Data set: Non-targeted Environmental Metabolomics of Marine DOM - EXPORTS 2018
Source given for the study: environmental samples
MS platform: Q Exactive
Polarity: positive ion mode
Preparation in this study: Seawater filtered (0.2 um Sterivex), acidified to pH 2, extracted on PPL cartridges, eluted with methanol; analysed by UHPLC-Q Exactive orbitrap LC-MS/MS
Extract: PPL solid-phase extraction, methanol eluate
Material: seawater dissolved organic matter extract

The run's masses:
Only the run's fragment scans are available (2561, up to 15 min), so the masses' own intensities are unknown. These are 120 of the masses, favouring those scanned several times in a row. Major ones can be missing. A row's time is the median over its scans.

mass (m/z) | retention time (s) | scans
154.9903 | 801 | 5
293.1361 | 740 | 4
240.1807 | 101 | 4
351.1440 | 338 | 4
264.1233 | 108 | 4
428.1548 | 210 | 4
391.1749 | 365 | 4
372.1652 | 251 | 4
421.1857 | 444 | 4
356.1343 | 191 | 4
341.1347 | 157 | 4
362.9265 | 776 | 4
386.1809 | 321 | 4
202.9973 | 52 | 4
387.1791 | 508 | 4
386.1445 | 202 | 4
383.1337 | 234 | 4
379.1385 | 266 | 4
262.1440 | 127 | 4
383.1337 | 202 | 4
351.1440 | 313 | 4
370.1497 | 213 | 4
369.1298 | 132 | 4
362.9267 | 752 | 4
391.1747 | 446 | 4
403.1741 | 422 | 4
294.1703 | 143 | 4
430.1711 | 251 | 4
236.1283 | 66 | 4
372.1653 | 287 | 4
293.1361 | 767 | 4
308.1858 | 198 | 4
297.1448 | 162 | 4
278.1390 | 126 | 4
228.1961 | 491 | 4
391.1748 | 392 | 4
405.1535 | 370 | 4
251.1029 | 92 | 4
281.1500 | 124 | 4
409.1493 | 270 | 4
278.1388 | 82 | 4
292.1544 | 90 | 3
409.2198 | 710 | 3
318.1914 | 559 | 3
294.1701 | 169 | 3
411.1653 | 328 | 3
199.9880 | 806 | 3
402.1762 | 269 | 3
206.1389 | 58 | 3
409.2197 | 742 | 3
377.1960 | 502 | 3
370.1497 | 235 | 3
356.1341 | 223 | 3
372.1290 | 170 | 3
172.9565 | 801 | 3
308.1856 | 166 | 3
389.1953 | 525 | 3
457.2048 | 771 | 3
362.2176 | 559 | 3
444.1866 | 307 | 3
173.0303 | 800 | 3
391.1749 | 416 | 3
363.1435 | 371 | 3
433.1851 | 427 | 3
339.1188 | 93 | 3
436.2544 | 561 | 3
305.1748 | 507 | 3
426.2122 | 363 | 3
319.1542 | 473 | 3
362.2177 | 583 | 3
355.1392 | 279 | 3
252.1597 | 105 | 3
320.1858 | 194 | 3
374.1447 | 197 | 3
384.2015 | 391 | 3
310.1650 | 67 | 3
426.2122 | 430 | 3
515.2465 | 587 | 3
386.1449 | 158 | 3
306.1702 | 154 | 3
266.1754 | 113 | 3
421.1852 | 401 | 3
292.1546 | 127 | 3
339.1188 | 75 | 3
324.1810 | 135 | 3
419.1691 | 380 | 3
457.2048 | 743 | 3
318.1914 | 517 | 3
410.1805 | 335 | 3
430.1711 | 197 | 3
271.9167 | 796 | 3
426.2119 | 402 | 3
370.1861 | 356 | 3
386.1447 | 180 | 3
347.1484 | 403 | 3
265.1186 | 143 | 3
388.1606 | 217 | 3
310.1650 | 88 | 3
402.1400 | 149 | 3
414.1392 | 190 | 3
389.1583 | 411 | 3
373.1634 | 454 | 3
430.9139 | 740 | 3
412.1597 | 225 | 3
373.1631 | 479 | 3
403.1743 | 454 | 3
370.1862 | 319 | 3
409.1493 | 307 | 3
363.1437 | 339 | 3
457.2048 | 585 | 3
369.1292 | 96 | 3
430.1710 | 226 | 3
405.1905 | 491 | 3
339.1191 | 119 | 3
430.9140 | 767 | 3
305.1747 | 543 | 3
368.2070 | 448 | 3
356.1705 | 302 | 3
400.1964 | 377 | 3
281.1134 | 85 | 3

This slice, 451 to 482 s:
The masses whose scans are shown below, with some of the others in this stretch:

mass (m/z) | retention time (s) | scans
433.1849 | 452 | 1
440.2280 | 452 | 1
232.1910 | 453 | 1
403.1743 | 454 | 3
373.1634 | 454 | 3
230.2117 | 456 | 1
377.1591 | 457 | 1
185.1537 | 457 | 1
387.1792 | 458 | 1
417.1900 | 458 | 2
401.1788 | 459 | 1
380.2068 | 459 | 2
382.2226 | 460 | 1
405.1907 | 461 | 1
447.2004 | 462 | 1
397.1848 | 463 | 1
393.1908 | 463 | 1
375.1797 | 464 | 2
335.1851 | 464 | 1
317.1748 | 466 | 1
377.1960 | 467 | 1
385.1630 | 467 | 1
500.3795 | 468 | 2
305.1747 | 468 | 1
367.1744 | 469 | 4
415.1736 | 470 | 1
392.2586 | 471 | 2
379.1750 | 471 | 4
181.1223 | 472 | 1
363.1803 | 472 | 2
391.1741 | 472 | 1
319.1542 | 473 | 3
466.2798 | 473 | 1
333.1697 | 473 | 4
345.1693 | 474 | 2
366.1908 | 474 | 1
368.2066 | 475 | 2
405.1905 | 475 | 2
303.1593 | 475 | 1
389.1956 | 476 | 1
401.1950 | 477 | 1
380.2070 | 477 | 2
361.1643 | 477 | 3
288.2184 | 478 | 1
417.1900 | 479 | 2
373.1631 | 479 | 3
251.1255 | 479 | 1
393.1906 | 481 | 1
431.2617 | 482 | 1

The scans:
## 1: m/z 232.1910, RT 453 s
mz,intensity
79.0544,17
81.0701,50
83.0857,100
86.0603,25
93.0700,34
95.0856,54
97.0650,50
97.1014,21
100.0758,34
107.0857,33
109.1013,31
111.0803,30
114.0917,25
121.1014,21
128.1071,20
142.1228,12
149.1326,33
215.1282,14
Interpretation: Assigned ions: 95.0856 C7H11+, 83.0857 C6H11+. The ion is C12H26NO3+.

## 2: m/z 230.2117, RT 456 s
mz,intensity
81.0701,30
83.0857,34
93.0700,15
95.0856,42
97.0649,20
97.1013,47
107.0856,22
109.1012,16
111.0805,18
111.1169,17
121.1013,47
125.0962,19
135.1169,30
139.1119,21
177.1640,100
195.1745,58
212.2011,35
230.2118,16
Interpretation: Assigned product ions: 212.2011 C13H26NO+, 195.1745 C13H23O+, 177.1640 C13H21+, 121.1013 C9H13+, 97.1013 C7H13+, 95.0856 C7H11+. The ion is C13H28NO2+.

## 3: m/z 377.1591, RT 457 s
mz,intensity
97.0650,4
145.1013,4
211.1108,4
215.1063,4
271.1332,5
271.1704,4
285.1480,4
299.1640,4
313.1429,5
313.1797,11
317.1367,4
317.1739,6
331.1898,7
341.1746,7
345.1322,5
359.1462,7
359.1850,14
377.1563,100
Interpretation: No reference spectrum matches. No confident formula. Neutral losses: CH4O to 345.1322, CH2O2 + H2O to 313.1429, C6H10O5 to 215.1063. Low-mass fragments fit 145.1013 C11H13+, 97.0650 C6H9O+.

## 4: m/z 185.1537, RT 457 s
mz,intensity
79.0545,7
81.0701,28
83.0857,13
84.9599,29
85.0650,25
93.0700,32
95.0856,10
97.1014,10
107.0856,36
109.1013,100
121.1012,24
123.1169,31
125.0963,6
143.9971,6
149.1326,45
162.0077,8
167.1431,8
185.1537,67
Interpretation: Fragment formulas: 149.1326 C11H17+, 109.1013 C8H13+, 107.0856 C8H11+, 93.0700 C7H9+. Likely formula C11H20O2 ([M+H]+, ion C11H21O2+).

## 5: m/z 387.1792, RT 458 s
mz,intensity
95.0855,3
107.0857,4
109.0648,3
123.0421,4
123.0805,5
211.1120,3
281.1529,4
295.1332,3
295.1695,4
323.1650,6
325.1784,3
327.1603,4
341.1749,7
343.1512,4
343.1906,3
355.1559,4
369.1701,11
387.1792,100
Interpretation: Best ion formula, uncertain: C20H28NaO6+. A better scan would help confirm this.

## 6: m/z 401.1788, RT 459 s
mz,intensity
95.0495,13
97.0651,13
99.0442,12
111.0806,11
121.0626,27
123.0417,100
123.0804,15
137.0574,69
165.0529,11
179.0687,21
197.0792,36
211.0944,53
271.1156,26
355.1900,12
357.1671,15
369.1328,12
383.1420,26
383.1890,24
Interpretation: Likely formula C17H30O9 ([M+Na]+, ion C17H30NaO9+). A better scan would help confirm this.

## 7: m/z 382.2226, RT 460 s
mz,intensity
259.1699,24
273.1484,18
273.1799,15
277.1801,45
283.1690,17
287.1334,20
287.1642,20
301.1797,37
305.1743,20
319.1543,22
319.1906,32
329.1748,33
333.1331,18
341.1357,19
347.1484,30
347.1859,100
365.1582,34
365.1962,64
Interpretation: Fragments: 365.1962 C20H29O6+, 347.1859 C20H27O5+, 277.1801 C17H25O3+. Likely formula C20H28O6 ([M+NH4]+, ion C20H32NO6+).

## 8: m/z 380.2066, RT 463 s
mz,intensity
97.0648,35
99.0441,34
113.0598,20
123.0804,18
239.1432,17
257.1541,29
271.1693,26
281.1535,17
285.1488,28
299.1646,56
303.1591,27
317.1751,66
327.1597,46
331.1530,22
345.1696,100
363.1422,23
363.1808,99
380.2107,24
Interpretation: Assigned product ions: 363.1808 C20H27O6+, 345.1696 C20H25O5+, 327.1597 C20H23O4+, 317.1751 C19H25O4+, 299.1646 C19H23O3+, 97.0648 C6H9O+. Likely formula C20H26O6 ([M+NH4]+, ion C20H30NO6+).

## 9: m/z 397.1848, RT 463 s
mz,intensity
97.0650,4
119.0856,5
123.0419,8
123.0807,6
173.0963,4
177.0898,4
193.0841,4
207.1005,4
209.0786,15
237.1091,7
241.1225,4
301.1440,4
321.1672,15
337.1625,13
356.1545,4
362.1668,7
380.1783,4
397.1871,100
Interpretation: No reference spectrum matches. No confident formula. Neutral losses: C2H4O2 to 337.1625. Low-mass fragments fit 119.0856 C9H11+, 97.0650 C6H9O+.

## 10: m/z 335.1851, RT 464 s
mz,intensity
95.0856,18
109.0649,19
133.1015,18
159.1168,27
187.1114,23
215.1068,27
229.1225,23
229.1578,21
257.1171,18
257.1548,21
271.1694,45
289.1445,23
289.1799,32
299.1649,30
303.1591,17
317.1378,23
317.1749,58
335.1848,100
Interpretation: Assigned product ions: 317.1749 C19H25O4+, 289.1799 C18H25O3+, 271.1694 C18H23O2+. The ion is C19H27O5+.

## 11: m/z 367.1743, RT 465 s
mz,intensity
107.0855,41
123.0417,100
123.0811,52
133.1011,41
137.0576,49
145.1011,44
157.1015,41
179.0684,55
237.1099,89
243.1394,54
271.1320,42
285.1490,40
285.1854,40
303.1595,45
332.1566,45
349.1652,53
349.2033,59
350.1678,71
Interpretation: Likely formula C19H26O7 ([M+H]+, ion C19H27O7+). A better scan would help confirm this.

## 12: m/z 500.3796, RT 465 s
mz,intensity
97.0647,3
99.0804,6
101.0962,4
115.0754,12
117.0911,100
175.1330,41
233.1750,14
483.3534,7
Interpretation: Fragments: 233.1750 C12H25O4+, 175.1330 C9H19O3+, 117.0911 C6H13O2+, 115.0754 C6H11O2+. [M+NH4]+ of C24H50O9, probably PPG (8), CC(O)COC(C)COC(C)COC(C)COC(C)COC(C)COC(C)COC(C)CO.
Possible structures for C24H50O9 [M+NH4]+ (probability):
  0.75 PPG (8), CC(O)COC(C)COC(C)COC(C)COC(C)COC(C)COC(C)COC(C)CO
  0.05 OCCCOCCCOCCCOCCCOCCCOCCCOCCCOCCCO
  0.04 CC(O)COC(C)COC(C)COC(C)COCC(C)OCC(C)OCC(C)OCC(C)O
  0.16 something else

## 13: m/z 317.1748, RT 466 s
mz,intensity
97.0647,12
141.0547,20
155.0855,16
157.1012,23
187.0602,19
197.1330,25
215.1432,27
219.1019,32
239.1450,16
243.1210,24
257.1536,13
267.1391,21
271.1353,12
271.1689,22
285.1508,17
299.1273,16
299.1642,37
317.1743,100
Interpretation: Assigned product ions: 299.1642 C19H23O3+, 219.1019 C13H15O3+. The ion is C19H25O4+.

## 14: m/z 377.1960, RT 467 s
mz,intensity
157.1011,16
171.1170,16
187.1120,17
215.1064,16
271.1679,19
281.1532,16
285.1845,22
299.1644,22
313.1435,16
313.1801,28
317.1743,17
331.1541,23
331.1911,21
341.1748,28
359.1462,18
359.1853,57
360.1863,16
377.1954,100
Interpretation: Peaks explained: 359.1853 C21H27O5+, 341.1748 C21H25O4+, 331.1541 C19H23O5+, 313.1801 C20H25O3+, 299.1644 C19H23O3+, 285.1845 C19H25O2+. Likely formula C21H28O6 ([M+H]+, ion C21H29O6+).

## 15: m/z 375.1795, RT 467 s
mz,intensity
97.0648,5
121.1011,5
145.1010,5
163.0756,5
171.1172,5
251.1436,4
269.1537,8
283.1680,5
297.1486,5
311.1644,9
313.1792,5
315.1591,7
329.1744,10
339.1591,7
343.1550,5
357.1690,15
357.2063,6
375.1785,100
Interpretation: Fragment formulas: 357.1690 C21H25O5+, 339.1591 C21H23O4+, 329.1744 C20H25O4+, 315.1591 C19H23O4+, 311.1644 C20H23O3+, 269.1537 C18H21O2+. Best ion formula, uncertain: C21H27O6+.

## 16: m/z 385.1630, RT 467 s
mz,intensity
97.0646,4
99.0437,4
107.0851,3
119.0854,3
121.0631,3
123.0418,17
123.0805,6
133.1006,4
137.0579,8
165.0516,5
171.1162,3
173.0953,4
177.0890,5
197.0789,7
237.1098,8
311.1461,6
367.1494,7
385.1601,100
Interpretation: Best ion formula, uncertain: C20H26NaO6+.

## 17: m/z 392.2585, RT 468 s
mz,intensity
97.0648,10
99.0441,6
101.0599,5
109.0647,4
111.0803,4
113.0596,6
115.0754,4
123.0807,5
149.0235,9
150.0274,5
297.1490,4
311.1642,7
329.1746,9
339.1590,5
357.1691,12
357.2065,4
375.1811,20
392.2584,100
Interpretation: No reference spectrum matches. No confident formula. Low-mass fragments fit 113.0596 C6H9O2+, 109.0647 C7H9O+, 101.0599 C5H9O2+, 99.0441 C5H7O2+, 97.0648 C6H9O+.

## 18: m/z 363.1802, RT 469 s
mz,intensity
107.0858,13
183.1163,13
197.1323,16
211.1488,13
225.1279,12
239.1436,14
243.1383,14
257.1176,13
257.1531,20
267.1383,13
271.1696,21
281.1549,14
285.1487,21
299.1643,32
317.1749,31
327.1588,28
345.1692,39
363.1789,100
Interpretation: Assigned ions: 345.1692 C20H25O5+, 327.1588 C20H23O4+, 317.1749 C19H25O4+, 299.1643 C19H23O3+. The ion is C20H27O6+.

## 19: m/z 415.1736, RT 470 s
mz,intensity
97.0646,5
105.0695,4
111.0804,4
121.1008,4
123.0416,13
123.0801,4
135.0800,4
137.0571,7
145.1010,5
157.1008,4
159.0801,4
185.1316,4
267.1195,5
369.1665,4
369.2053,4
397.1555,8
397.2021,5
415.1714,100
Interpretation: Best ion formula, uncertain: C21H28NaO7+. This ion alone may not settle the call.

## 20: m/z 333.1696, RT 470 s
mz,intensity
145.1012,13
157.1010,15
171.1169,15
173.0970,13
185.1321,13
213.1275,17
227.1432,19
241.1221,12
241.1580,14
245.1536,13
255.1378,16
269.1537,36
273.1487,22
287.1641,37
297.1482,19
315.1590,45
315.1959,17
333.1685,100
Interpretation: Peaks explained: 315.1590 C19H23O4+, 287.1641 C18H23O3+, 269.1537 C18H21O2+. The ion is C19H25O5+.

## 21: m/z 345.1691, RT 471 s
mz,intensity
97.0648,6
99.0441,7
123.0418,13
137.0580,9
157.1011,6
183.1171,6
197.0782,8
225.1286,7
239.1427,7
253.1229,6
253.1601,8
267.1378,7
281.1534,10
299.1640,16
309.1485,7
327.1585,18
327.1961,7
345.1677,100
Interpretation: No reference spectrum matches. No confident formula. Neutral losses: H2O to 327.1585, 2 H2O to 309.1485, CH2O2 to 299.1640, CH2O2 + H2O to 281.1534. Low-mass fragments fit 157.1011 C12H13+, 99.0441 C5H7O2+, 97.0648 C6H9O+.

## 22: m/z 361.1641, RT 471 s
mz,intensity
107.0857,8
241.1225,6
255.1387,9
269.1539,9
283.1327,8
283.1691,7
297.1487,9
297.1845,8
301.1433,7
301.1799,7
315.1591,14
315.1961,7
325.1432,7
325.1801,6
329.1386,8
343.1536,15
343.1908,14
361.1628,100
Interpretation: Assigned product ions: 343.1536 C20H23O5+, 315.1591 C19H23O4+. Likely formula C20H24O6 ([M+H]+, ion C20H25O6+).

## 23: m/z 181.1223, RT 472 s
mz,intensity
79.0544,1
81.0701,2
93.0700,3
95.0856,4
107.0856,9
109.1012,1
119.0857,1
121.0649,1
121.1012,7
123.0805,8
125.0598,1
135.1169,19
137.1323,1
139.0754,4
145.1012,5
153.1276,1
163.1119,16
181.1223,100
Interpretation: Assigned product ions: 163.1119 C11H15O+, 145.1012 C11H13+, 135.1169 C10H15+, 121.1012 C9H13+, 107.0856 C8H11+, 95.0856 C7H11+. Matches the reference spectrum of Dihydroactinidiolide. Formula C11H16O2, ion [M+H]+, structure CC1(C)CCCC2(C)OC(=O)C=C12.

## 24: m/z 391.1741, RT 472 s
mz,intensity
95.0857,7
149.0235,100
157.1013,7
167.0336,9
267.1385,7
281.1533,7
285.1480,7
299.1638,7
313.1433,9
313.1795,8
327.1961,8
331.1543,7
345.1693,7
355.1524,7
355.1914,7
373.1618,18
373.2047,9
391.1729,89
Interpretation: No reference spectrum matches. Tentative formulas, best first: C21H27O7+, score 0.72. The first would be C21H26O7 as [M+H]+. If C21H27O7+: fragments: 345.1693 C20H25O5+, 313.1795 C20H25O3+, 313.1433 C19H21O4+, 281.1533 C19H21O2+, 167.0336 C8H7O4+, 149.0235 C8H5O3+.

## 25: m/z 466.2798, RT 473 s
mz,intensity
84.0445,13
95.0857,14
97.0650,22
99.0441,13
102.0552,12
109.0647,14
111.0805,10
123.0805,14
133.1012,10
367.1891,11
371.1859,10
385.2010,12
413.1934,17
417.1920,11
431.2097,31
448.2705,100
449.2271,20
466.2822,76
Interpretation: Assigned product ions: 448.2705 C25H38NO6+, 97.0650 C6H9O+, 95.0857 C7H11+. Likely formula C25H39NO7 ([M+H]+, ion C25H40NO7+).

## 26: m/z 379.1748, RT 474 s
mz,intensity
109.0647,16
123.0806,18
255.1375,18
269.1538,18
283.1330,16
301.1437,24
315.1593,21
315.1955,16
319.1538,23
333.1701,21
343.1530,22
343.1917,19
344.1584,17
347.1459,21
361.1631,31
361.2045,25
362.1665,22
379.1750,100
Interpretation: Fragment formulas: 343.1530 C20H23O5+, 333.1701 C19H25O5+, 319.1538 C18H23O5+, 315.1593 C19H23O4+, 301.1437 C18H21O4+, 255.1375 C17H19O2+. Likely formula C20H26O7 ([M+H]+, ion C20H27O7+).

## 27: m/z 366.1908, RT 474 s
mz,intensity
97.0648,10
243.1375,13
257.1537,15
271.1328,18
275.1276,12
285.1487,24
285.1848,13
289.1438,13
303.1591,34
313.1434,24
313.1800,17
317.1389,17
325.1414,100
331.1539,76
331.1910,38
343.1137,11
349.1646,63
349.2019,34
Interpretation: Assigned ions: 349.1646 C19H25O6+, 331.1539 C19H23O5+, 313.1434 C19H21O4+, 303.1591 C18H23O4+, 285.1487 C18H21O3+, 271.1328 C17H19O3+. Likely formula C19H24O6 ([M+NH4]+, ion C19H28NO6+).

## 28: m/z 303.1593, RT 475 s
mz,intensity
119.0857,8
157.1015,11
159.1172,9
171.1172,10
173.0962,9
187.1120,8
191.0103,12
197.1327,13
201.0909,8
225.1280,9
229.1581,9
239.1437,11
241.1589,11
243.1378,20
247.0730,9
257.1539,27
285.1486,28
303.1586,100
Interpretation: Peaks explained: 285.1486 C18H21O3+, 257.1539 C17H21O2+, 243.1378 C16H19O2+, 197.1327 C15H17+. The ion is C18H23O4+.

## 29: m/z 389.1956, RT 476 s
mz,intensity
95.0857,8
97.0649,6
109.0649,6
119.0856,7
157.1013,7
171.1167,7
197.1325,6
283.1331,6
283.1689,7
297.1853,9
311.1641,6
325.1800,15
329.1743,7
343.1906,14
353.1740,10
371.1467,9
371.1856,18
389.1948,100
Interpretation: Peaks explained: 371.1856 C22H27O5+, 343.1906 C21H27O4+, 325.1800 C21H25O3+. The ion is C22H29O6+.

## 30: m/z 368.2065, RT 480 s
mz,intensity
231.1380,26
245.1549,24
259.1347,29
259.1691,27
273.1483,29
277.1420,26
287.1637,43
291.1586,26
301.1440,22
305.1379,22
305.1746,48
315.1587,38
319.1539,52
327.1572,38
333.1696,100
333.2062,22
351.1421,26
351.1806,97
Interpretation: Assigned product ions: 351.1806 C19H27O6+, 333.1696 C19H25O5+, 319.1539 C18H23O5+, 315.1587 C19H23O4+, 305.1746 C18H25O4+, 287.1637 C18H23O3+. Likely formula C19H26O6 ([M+NH4]+, ion C19H30NO6+).

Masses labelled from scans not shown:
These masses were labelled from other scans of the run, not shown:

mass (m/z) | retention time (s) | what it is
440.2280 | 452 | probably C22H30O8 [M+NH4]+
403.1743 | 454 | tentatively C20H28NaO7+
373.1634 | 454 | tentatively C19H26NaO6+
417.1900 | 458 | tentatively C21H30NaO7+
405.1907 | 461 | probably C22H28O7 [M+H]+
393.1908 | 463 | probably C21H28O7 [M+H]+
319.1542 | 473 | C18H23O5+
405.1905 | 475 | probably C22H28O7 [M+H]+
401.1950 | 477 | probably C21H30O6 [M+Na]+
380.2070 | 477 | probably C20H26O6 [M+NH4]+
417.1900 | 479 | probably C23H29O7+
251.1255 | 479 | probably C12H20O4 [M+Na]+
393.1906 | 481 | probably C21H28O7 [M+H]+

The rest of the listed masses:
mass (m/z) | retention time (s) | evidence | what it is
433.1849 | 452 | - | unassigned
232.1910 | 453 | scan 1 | C12H26NO3+
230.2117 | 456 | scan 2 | C13H28NO2+
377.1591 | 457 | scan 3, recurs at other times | unassigned (perhaps background, or a peak's tail)
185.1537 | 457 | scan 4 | probably C11H20O2 [M+H]+
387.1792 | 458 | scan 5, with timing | probably [M+Na]+ of the molecule that gives 382.2226 (C20H28O6)
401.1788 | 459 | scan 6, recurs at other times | probably C17H30O9 [M+Na]+ (perhaps background, or a peak's tail)
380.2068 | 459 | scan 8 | probably C20H26O6 [M+NH4]+
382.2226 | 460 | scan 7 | probably C20H28O6 [M+NH4]+
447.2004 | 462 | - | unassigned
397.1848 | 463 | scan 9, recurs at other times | unassigned (perhaps background, or a peak's tail)
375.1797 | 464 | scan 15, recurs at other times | tentatively C21H27O6+ (perhaps background, or a peak's tail)
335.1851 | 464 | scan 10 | C19H27O5+
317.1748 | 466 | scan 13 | C19H25O4+
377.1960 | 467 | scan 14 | probably C21H28O6 [M+H]+
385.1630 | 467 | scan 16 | tentatively C20H26NaO6+
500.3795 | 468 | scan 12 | likely PPG (8), C24H50O9 [M+NH4]+, usually a lab contaminant
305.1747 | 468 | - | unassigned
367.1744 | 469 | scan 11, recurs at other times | probably C19H26O7 [M+H]+ (perhaps background, or a peak's tail)
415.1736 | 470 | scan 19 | tentatively C21H28NaO7+
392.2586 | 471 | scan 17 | unassigned
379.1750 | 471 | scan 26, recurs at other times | probably C20H26O7 [M+H]+ (perhaps background, or a peak's tail)
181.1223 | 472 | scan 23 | putatively Dihydroactinidiolide, C11H16O2 [M+H]+
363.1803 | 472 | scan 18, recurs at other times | C20H27O6+ (perhaps background, or a peak's tail)
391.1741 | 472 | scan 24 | unassigned
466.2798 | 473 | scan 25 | probably C25H39NO7 [M+H]+
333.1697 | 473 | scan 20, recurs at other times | C19H25O5+ (perhaps background, or a peak's tail)
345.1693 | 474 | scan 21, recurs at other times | unassigned (perhaps background, or a peak's tail)
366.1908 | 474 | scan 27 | probably C19H24O6 [M+NH4]+
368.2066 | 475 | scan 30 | probably C19H26O6 [M+NH4]+
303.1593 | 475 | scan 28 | C18H23O4+
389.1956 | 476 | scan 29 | C22H29O6+
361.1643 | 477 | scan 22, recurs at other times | probably C20H24O6 [M+H]+ (perhaps background, or a peak's tail)
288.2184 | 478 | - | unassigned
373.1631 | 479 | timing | probably [M+Na]+ of the molecule that gives 368.2066 (C19H26O6)
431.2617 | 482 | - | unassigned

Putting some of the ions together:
- At 460 s, 2 masses probably come from one molecule, C20H28O6: 382.2226 [M+NH4]+ and 387.1792 [M+Na]+.
- At 475 s, 2 masses probably come from one molecule, C19H26O6: 368.2066 [M+NH4]+ and 373.1631 [M+Na]+.